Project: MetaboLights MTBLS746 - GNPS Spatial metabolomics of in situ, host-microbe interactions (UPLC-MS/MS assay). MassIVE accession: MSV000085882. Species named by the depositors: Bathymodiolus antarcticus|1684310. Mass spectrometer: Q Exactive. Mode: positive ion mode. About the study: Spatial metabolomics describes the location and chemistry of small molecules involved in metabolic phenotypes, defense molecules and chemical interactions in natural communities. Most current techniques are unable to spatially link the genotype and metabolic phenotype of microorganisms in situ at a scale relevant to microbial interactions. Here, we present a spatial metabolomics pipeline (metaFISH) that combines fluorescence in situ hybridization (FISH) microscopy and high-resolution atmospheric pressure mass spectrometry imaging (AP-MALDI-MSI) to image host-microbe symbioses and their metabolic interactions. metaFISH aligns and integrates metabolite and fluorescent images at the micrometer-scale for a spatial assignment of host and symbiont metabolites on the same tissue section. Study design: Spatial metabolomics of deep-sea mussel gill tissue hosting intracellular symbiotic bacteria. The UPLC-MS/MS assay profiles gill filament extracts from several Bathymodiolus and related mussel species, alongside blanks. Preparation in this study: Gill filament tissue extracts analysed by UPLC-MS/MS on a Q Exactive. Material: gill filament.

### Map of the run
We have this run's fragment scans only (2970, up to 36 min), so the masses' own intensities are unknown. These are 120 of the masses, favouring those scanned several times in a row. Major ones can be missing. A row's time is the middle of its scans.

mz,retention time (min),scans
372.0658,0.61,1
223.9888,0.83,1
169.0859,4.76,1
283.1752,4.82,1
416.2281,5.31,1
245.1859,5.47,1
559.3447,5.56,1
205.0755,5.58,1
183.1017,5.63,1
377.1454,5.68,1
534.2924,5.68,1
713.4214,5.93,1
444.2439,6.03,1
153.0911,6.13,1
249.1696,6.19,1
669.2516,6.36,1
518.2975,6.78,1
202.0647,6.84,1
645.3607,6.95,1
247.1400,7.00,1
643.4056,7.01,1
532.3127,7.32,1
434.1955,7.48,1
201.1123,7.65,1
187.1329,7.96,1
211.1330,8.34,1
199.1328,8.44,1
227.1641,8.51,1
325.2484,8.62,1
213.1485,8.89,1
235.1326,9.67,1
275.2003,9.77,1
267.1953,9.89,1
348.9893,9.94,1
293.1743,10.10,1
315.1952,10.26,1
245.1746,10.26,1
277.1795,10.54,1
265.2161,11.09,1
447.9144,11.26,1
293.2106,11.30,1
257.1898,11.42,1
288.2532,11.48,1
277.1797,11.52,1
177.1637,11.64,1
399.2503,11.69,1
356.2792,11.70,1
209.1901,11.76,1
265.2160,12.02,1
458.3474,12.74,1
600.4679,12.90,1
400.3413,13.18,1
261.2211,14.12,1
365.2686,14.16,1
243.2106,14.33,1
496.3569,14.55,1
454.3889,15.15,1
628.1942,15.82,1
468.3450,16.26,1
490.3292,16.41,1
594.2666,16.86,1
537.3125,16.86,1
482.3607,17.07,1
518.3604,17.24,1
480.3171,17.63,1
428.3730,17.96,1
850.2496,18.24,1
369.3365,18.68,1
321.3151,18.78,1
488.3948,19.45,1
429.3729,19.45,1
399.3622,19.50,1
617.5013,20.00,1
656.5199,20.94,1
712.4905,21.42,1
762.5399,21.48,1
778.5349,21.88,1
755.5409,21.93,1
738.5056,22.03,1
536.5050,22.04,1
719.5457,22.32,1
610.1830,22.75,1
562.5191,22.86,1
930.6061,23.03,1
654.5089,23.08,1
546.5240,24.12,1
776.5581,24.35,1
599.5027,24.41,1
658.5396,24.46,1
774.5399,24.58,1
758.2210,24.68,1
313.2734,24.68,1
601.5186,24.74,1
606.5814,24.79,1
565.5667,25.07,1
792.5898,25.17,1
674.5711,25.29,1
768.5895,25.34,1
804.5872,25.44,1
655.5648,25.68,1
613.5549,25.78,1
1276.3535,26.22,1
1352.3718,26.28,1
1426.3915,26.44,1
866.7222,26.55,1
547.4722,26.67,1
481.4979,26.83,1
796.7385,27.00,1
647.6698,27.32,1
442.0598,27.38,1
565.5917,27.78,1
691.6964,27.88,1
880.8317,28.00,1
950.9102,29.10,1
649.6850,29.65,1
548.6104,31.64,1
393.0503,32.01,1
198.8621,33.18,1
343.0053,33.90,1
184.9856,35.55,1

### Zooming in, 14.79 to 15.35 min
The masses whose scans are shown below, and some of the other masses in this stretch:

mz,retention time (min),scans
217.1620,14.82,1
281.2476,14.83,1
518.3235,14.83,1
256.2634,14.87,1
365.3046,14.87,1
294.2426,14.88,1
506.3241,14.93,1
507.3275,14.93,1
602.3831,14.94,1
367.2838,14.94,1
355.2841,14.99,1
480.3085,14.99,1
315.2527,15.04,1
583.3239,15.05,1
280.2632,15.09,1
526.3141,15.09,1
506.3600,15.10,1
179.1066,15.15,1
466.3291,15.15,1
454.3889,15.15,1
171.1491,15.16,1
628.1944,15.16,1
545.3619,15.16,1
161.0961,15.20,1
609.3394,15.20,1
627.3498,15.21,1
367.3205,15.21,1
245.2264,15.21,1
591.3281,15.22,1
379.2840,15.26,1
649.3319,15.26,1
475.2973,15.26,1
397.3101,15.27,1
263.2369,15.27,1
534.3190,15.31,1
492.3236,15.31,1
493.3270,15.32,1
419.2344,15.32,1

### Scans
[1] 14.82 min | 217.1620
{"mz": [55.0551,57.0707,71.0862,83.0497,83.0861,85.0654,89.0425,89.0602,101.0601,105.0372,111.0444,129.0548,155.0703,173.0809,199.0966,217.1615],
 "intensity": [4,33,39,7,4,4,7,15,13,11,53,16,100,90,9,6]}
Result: Low-mass fragments fit 71.0862 C5H11+.

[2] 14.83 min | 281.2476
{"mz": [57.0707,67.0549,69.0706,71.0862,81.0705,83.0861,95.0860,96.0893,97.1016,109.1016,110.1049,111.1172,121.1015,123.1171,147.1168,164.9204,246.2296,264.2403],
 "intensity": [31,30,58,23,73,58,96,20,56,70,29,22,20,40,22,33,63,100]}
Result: Ion formula C18H33O2+; adduct and structure open. Confidence 1.00.
Peak formulas, by exact mass: 147.1168 C11H15+; 123.1171 C9H15+; 121.1015 C9H13+; 111.1172 C8H15+; 109.1016 C8H13+; 97.1016 C7H13+; 95.0860 C7H11+; 83.0861 C6H11+; 81.0705 C6H9+; 71.0862 C5H11+; 69.0706 C5H9+; 67.0549 C5H7+; 57.0707 C4H9+

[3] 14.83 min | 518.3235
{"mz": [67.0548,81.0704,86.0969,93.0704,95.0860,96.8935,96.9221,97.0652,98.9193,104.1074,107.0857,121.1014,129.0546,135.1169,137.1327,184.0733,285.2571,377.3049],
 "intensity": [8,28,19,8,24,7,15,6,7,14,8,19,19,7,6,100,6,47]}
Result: Ion formula C26H49NO7P+; adduct and structure open. Confidence 0.94. Likely class: Glycerophospholipids.
Peak formulas, by exact mass: 377.3049 C24H41O3+; 184.0733 C5H15NO4P+; 137.1327 C10H17+; 135.1169 C10H15+; 129.0546 C6H9O3+; 121.1014 C9H13+; 107.0857 C8H11+; 104.1074 C5H14NO+; 97.0652 C6H9O+; 95.0860 C7H11+; 93.0704 C7H9+; 86.0969 C5H12N+; 81.0704 C6H9+; 67.0548 C5H7+

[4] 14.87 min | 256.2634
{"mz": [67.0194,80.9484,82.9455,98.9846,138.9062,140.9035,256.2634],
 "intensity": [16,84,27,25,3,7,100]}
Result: Tentative composition C16H34NO+. This spectrum alone may not be enough to confirm it. Much of the strong signal is not assigned to this ion.

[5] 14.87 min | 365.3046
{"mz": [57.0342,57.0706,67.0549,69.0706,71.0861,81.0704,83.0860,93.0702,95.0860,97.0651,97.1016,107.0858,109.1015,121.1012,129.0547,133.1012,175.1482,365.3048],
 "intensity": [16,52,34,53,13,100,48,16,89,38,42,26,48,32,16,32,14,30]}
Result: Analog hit: MG 16:1 | [M+H-H2O]+ | delta +54.0470 | +C4H6. Ion formula C23H41O3+. The scaffold is a hypothesis.
Peak formulas, by exact mass: 365.3048 precursor; 175.1482 C13H19+; 133.1012 C10H13+; 121.1012 C9H13+; 109.1015 C8H13+; 107.0858 C8H11+; 97.1016 C7H13+; 97.0651 C6H9O+; 95.0860 C7H11+; 93.0702 C7H9+; 83.0860 C6H11+; 81.0704 C6H9+; 71.0861 C5H11+; 69.0706 C5H9+; 67.0549 C5H7+; 57.0706 C4H9+; 57.0342 C3H5O+

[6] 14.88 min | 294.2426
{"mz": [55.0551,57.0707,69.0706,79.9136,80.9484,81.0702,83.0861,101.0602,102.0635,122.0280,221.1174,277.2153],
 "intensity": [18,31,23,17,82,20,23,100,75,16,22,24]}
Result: Ion formula C18H32NO2+; adduct and structure open.

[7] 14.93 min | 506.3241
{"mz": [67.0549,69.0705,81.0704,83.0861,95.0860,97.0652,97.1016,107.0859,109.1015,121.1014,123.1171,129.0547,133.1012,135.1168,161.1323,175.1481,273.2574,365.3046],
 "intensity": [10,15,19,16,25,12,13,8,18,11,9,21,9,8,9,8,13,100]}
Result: LPE 20:2, C25H48NO7P, [M+H]+; lysophosphatidylethanolamine by its class-specific fragments.
Peak formulas, by exact mass: 175.1481 C13H19+; 161.1323 C12H17+; 135.1168 C10H15+; 133.1012 C10H13+; 129.0547 C6H9O3+; 123.1171 C9H15+; 121.1014 C9H13+; 109.1015 C8H13+; 107.0859 C8H11+; 97.1016 C7H13+; 97.0652 C6H9O+; 95.0860 C7H11+; 83.0861 C6H11+; 81.0704 C6H9+; 69.0705 C5H9+; 67.0549 C5H7+

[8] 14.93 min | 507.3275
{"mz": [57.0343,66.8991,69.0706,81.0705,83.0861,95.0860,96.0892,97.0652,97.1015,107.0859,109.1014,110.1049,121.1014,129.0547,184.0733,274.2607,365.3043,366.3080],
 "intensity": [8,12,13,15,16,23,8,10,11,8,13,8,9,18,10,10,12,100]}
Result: Ion formula C25H49NO7P+; adduct and structure open. The selected precursor is its M+1 isotope peak.

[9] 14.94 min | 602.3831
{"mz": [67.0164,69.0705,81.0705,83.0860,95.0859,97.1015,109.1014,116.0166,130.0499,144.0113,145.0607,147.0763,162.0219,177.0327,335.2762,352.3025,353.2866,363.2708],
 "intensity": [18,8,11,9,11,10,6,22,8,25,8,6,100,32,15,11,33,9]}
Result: Likely formula C30H55N3O7S ([M+H]+, ion C30H56N3O7S+). Confidence 0.88. Likely class: Carboxylic acids and derivatives.
Possible structures for C30H55N3O7S [M+H]+ (probability): CCCCCCCCCC(SCC(NC(=O)CCC(N)C(=O)O)C(=O)NCC(=O)O)C(C=O)CCCCCCCC (in silico) 12%; CCCCCCCCCCCCC=C(SCC(NC(=O)CCC(N)C(=O)O)C(=O)NCC(=O)O)C(O)CCCCC (in silico) 3%; other 85%
Peak formulas, by exact mass: 162.0219 C5H8NO3S+; 147.0763 C5H11N2O3+; 145.0607 C5H9N2O3+; 144.0113 C5H6NO2S+; 130.0499 C5H8NO3+; 116.0166 C4H6NOS+; 109.1014 C8H13+; 97.1015 C7H13+; 95.0859 C7H11+; 83.0860 C6H11+; 81.0705 C6H9+; 69.0705 C5H9+

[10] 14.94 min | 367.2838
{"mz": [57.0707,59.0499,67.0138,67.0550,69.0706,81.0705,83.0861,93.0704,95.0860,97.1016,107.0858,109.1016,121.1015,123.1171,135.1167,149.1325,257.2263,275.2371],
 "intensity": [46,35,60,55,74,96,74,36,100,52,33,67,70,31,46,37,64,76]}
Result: A weak lead: MG 19:3, C22H38O4, [M+H]+. Confidence 0.85.
Peak formulas, by exact mass: 275.2371 C19H31O+ loss of C3H8O3; 257.2263 C19H29+; 149.1325 C11H17+; 135.1167 C10H15+; 123.1171 C9H15+; 121.1015 C9H13+; 109.1016 C8H13+; 107.0858 C8H11+; 97.1016 C7H13+; 95.0860 C7H11+; 93.0704 C7H9+; 83.0861 C6H11+; 81.0705 C6H9+; 69.0706 C5H9+; 67.0550 C5H7+; 59.0499 C3H7O+; 57.0707 C4H9+

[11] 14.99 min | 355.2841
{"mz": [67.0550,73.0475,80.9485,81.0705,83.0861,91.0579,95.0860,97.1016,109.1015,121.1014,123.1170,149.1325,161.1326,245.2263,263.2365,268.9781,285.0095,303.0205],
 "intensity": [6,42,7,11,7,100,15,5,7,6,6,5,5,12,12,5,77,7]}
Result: Ion formula C21H39O4+; adduct and structure open. Much of the strong signal is not assigned to this ion.

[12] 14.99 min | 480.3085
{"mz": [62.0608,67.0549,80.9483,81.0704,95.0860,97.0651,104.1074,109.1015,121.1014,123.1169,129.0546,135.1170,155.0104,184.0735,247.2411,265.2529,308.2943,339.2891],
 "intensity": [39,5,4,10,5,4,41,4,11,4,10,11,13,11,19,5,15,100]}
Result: Ion formula C23H47NO7P+; adduct and structure open. Confidence 1.00. Likely class: Glycerophospholipids.
Peak formulas, by exact mass: 265.2529 C18H33O+; 184.0735 C5H15NO4P+; 155.0104 C3H8O5P+; 135.1170 C10H15+; 129.0546 C6H9O3+; 123.1169 C9H15+; 121.1014 C9H13+; 109.1015 C8H13+; 104.1074 C5H14NO+; 97.0651 C6H9O+; 95.0860 C7H11+; 81.0704 C6H9+; 67.0549 C5H7+; 62.0608 C2H8NO+

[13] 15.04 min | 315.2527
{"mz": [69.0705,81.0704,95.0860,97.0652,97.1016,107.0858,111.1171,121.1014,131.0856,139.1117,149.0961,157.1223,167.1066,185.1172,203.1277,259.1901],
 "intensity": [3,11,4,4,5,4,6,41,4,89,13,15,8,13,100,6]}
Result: C18H34O4, seen as [M+H]+. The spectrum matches Dibutyl sebacate, CCCCOC(=O)CCCCCCCCC(=O)OCCCC (MSI level 2). Stereochemistry is not determined. Compound class: Fatty Acyls.
Peak formulas, by exact mass: 259.1901 C14H27O4+ loss of C4H8; 203.1277 C10H19O4+; 185.1172 C10H17O3+; 167.1066 C10H15O2+; 157.1223 C9H17O2+; 149.0961 C10H13O+; 139.1117 C9H15O+; 131.0856 C10H11+; 121.1014 C9H13+; 111.1171 C8H15+; 107.0858 C8H11+; 97.1016 C7H13+; 97.0652 C6H9O+; 95.0860 C7H11+; 81.0704 C6H9+; 69.0705 C5H9+

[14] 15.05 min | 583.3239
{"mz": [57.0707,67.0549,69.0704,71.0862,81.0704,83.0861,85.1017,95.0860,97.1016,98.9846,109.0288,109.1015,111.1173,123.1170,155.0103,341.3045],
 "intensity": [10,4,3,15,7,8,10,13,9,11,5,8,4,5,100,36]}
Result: Likely the lipid LPI 18:0 (C27H53O12P, [M+H-H2O]+). Confidence 0.81.
Peak formulas, by exact mass: 155.0103 C3H8O5P+; 123.1170 C9H15+; 109.1015 C8H13+; 109.0288 C6H5O2+; 98.9846 H4O4P+; 97.1016 C7H13+; 95.0860 C7H11+; 85.1017 C6H13+; 83.0861 C6H11+; 81.0704 C6H9+; 71.0862 C5H11+; 57.0707 C4H9+

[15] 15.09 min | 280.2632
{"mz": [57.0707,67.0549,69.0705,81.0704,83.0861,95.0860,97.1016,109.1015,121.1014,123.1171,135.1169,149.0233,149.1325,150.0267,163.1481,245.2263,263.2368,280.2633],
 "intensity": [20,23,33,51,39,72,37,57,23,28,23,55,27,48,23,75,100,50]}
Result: Ion formula C18H34NO+; adduct and structure open. May be an in-source fragment. Confidence 0.99.
Peak formulas, by exact mass: 280.2633 precursor; 263.2368 C18H31O+ loss of NH3; 245.2263 C18H29+ loss of H2O + NH3; 163.1481 C12H19+; 149.1325 C11H17+; 135.1169 C10H15+; 123.1171 C9H15+; 121.1014 C9H13+; 109.1015 C8H13+; 97.1016 C7H13+; 95.0860 C7H11+; 83.0861 C6H11+; 81.0704 C6H9+; 69.0705 C5H9+; 67.0549 C5H7+; 57.0707 C4H9+

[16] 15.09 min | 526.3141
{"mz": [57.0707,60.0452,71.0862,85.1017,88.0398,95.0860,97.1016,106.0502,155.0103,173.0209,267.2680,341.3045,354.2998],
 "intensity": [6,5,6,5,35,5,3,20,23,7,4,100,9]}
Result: Ion formula C24H49NO9P+; adduct and structure open.

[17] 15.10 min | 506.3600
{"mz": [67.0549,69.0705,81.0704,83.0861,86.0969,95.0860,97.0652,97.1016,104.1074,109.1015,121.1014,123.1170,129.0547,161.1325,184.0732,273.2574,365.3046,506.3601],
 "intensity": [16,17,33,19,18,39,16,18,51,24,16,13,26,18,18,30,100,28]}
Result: Ion formula C26H53NO6P+; adduct and structure open. Confidence 0.94. Likely class: Glycerophospholipids.
Peak formulas, by exact mass: 506.3601 precursor; 184.0732 C5H15NO4P+; 161.1325 C12H17+; 129.0547 C6H9O3+; 123.1170 C9H15+; 121.1014 C9H13+; 109.1015 C8H13+; 104.1074 C5H14NO+; 97.1016 C7H13+; 97.0652 C6H9O+; 95.0860 C7H11+; 86.0969 C5H12N+; 83.0861 C6H11+; 81.0704 C6H9+; 69.0705 C5H9+; 67.0549 C5H7+

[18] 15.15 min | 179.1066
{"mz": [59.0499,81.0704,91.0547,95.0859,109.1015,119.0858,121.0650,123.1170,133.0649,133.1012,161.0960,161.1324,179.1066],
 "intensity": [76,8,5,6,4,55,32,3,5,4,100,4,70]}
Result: Likely formula C11H14O2 ([M+H]+, ion C11H15O2+). Confidence 0.89.
Peak formulas, by exact mass: 179.1066 precursor; 161.0960 C11H13O+ loss of H2O; 133.0649 C9H9O+ loss of C2H6O; 121.0650 C8H9O+ loss of C3H6O; 119.0858 C9H11+ loss of C2H4O2; 109.1015 C8H13+ loss of C3H2O2; 95.0859 C7H11+ loss of C4H4O2; 91.0547 C7H7+ loss of C4H8O2; 81.0704 C6H9+ loss of C5H6O2; 59.0499 C3H7O+

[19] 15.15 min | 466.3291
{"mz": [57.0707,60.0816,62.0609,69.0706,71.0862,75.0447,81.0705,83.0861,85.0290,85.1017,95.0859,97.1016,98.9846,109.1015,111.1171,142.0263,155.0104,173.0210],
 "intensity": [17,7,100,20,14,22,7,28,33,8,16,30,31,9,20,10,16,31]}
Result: Likely formula C23H48NO6P ([M+H]+, ion C23H49NO6P+). Confidence 0.97. Likely class: Glycerophospholipids.
Peak formulas, by exact mass: 173.0210 C3H10O6P+; 155.0104 C3H8O5P+; 142.0263 C2H9NO4P+; 111.1171 C8H15+; 109.1015 C8H13+; 98.9846 H4O4P+; 97.1016 C7H13+; 95.0859 C7H11+; 85.1017 C6H13+; 85.0290 C4H5O2+; 83.0861 C6H11+; 81.0705 C6H9+; 75.0447 C3H7O2+; 71.0862 C5H11+; 69.0706 C5H9+; 62.0609 C2H8NO+; 60.0816 C3H10N+; 57.0707 C4H9+

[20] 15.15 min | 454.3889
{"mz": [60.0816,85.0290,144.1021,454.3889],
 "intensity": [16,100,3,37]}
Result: CAR 20:1, C27H51NO4, [M+H]+; acylcarnitine by its class-specific fragments.
Peak formulas, by exact mass: 454.3889 precursor; 85.0290 C4H5O2+; 60.0816 C3H10N+

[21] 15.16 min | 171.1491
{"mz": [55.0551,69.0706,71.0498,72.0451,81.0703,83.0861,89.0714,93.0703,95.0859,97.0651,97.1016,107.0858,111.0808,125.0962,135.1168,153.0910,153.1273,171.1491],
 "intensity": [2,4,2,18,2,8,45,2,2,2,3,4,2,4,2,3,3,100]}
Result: [M+H]+ of C9H18N2O; a weak lead is 3-Cyclohexyl-1,1-dimethylurea, CN(C)C(=O)NC1CCCCC1 or something close to it. Confidence 0.55.
Possible structures for C9H18N2O [M+H]+ (probability): 3-Cyclohexyl-1,1-dimethylurea, CN(C)C(=O)NC1CCCCC1 30%; other 70%
Peak formulas, by exact mass: 171.1491 precursor; 125.0962 C8H13O+ loss of CH6N2; 111.0808 C7H11O+ loss of C2H8N2; 107.0858 C8H11+; 97.1016 C7H13+ loss of C2H6N2O; 97.0651 C6H9O+ loss of C3H10N2; 95.0859 C7H11+ loss of C2H8N2O; 93.0703 C7H9+; 89.0714 C3H9N2O+ loss of C6H10; 83.0861 C6H11+ loss of C3H8N2O; 81.0703 C6H9+ loss of C3H10N2O; 72.0451 C3H6NO+ loss of C6H13N; 69.0706 C5H9+; 55.0551 C4H7+

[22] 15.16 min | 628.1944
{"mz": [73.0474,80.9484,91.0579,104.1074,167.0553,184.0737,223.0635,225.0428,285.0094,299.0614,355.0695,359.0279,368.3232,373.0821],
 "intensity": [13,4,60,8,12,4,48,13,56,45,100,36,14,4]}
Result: Likely siloxane background ion. Confidence 0.95.

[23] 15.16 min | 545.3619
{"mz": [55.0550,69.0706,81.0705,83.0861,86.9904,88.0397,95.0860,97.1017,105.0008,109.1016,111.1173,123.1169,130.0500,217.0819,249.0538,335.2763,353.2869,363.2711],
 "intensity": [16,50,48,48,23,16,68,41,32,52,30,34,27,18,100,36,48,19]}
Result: Low-mass fragments fit 130.0500 C5H8NO3+, 123.1169 C9H15+, 111.1173 C8H15+, 109.1016 C8H13+, 97.1017 C7H13+, 95.0860 C7H11+, 88.0397 C3H6NO2+, 83.0861 C6H11+, 81.0705 C6H9+.

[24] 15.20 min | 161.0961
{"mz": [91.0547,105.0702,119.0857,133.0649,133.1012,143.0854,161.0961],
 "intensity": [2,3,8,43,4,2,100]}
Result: Ion formula C11H13O+; adduct and structure open. Confidence 1.00.
Peak formulas, by exact mass: 161.0961 precursor; 143.0854 C11H11+ loss of H2O; 133.1012 C10H13+ loss of CO; 133.0649 C9H9O+ loss of C2H4; 119.0857 C9H11+ loss of C2H2O; 105.0702 C8H9+ loss of C3H4O; 91.0547 C7H7+ loss of C4H6O

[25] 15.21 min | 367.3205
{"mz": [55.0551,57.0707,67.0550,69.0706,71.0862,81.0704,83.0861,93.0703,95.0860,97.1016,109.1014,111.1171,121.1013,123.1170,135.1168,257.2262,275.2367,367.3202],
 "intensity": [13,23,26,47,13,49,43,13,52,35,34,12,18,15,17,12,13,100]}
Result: Lipid MG 20:1 (C23H44O4, [M+H-H2O]+); chains and positions are not fixed. Confidence 0.92.
Peak formulas, by exact mass: 367.3202 precursor; 135.1168 C10H15+; 123.1170 C9H15+; 121.1013 C9H13+; 111.1171 C8H15+; 109.1014 C8H13+; 97.1016 C7H13+; 95.0860 C7H11+; 93.0703 C7H9+; 83.0861 C6H11+; 81.0704 C6H9+; 71.0862 C5H11+; 69.0706 C5H9+; 67.0550 C5H7+; 57.0707 C4H9+; 55.0551 C4H7+

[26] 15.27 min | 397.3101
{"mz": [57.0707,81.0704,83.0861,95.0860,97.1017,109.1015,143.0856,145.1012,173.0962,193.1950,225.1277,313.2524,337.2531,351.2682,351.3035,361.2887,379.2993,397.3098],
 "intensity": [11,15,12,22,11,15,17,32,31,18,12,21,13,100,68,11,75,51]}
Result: Ion formula C27H41O2+; adduct and structure open. Confidence 0.99. Likely class: Steroids and steroid derivatives.
Peak formulas, by exact mass: 397.3098 precursor; 351.2682 C25H35O+ loss of C2H6O; 337.2531 C24H33O+ loss of C3H8O; 225.1277 C16H17O+; 193.1950 C14H25+; 173.0962 C12H13O+; 145.1012 C11H13+; 143.0856 C11H11+; 109.1015 C8H13+; 97.1017 C7H13+; 95.0860 C7H11+; 83.0861 C6H11+; 81.0704 C6H9+; 57.0707 C4H9+

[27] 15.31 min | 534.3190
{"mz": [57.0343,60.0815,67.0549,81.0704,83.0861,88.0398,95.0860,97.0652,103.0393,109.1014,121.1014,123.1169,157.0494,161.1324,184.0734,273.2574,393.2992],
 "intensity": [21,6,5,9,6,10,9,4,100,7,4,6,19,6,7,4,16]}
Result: Ion formula C26H49NO8P+; adduct and structure open. Confidence 0.97. Likely class: Glycerophospholipids.
Peak formulas, by exact mass: 184.0734 C5H15NO4P+; 161.1324 C12H17+; 157.0494 C7H9O4+; 123.1169 C9H15+; 121.1014 C9H13+; 109.1014 C8H13+; 103.0393 C4H7O3+; 95.0860 C7H11+; 88.0398 C3H6NO2+; 83.0861 C6H11+; 81.0704 C6H9+; 67.0549 C5H7+; 60.0815 C3H10N+; 57.0343 C3H5O+

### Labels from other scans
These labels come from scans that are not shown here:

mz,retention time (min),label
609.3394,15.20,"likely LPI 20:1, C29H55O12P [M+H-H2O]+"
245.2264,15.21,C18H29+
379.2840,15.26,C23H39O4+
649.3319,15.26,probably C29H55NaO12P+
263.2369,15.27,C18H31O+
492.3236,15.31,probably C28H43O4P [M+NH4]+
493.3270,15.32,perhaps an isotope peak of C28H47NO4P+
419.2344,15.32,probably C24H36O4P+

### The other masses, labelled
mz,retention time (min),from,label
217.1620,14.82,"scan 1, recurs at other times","unlabelled (perhaps background, or a peak's tail)"
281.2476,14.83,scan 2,C18H33O2+
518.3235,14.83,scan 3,C26H49NO7P+
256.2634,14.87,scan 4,tentatively C16H34NO+ (the spectrum may be mixed)
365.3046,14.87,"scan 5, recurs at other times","C23H41O3+ (perhaps background, or a peak's tail)"
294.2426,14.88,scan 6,probably C18H32NO2+
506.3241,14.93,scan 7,"LPE 20:2, C25H48NO7P [M+H]+"
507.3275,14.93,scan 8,perhaps an isotope peak of C25H49NO7P+
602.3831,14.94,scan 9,probably C30H55N3O7S [M+H]+
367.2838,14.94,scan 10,"tentatively MG 19:3, C22H38O4 [M+H]+"
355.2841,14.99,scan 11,probably C21H39O4+ (the spectrum may be mixed)
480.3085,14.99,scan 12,C23H47NO7P+
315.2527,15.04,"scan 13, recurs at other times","putatively Dibutyl sebacate, C18H34O4 [M+H]+, usually a lab contaminant (perhaps background, or a peak's tail)"
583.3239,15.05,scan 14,"likely LPI 18:0, C27H53O12P [M+H-H2O]+"
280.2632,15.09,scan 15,C18H34NO+
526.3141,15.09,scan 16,probably C24H49NO9P+
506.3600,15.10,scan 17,C26H53NO6P+
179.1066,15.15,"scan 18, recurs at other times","probably C11H14O2 [M+H]+ (perhaps background, or a peak's tail)"
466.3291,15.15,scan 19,probably C23H48NO6P [M+H]+
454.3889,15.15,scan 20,"CAR 20:1, C27H51NO4 [M+H]+"
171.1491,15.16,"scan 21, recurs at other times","tentatively 3-Cyclohexyl-1,1-dimethylurea or an isomer, C9H18N2O [M+H]+ (perhaps background, or a peak's tail)"
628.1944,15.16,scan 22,probably a siloxane background ion
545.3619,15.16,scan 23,unlabelled
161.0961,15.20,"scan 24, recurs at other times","C11H13O+ (perhaps background, or a peak's tail)"
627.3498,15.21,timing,probably [M+H]+ of the molecule that gives 609.3394 (likely LPI 20:1)
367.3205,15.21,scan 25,"MG 20:1, C23H44O4 [M+H-H2O]+"
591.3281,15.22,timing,probably [M+H-2H2O]+ of the molecule that gives 609.3394 (likely LPI 20:1)
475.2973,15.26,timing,probably [M+H]+ of the molecule that gives 492.3236 (C28H43O4P)
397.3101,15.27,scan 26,C27H41O2+
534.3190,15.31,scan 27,C26H49NO8P+

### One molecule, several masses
- At 15.20 min, 3 masses probably come from one molecule, likely LPI 20:1 (C29H55O12P): 609.3394 [M+H-H2O]+, 627.3498 [M+H]+ and 591.3281 [M+H-2H2O]+.
- At 15.31 min, 2 masses probably come from one molecule, C28H43O4P: 492.3236 [M+NH4]+ and 475.2973 [M+H]+.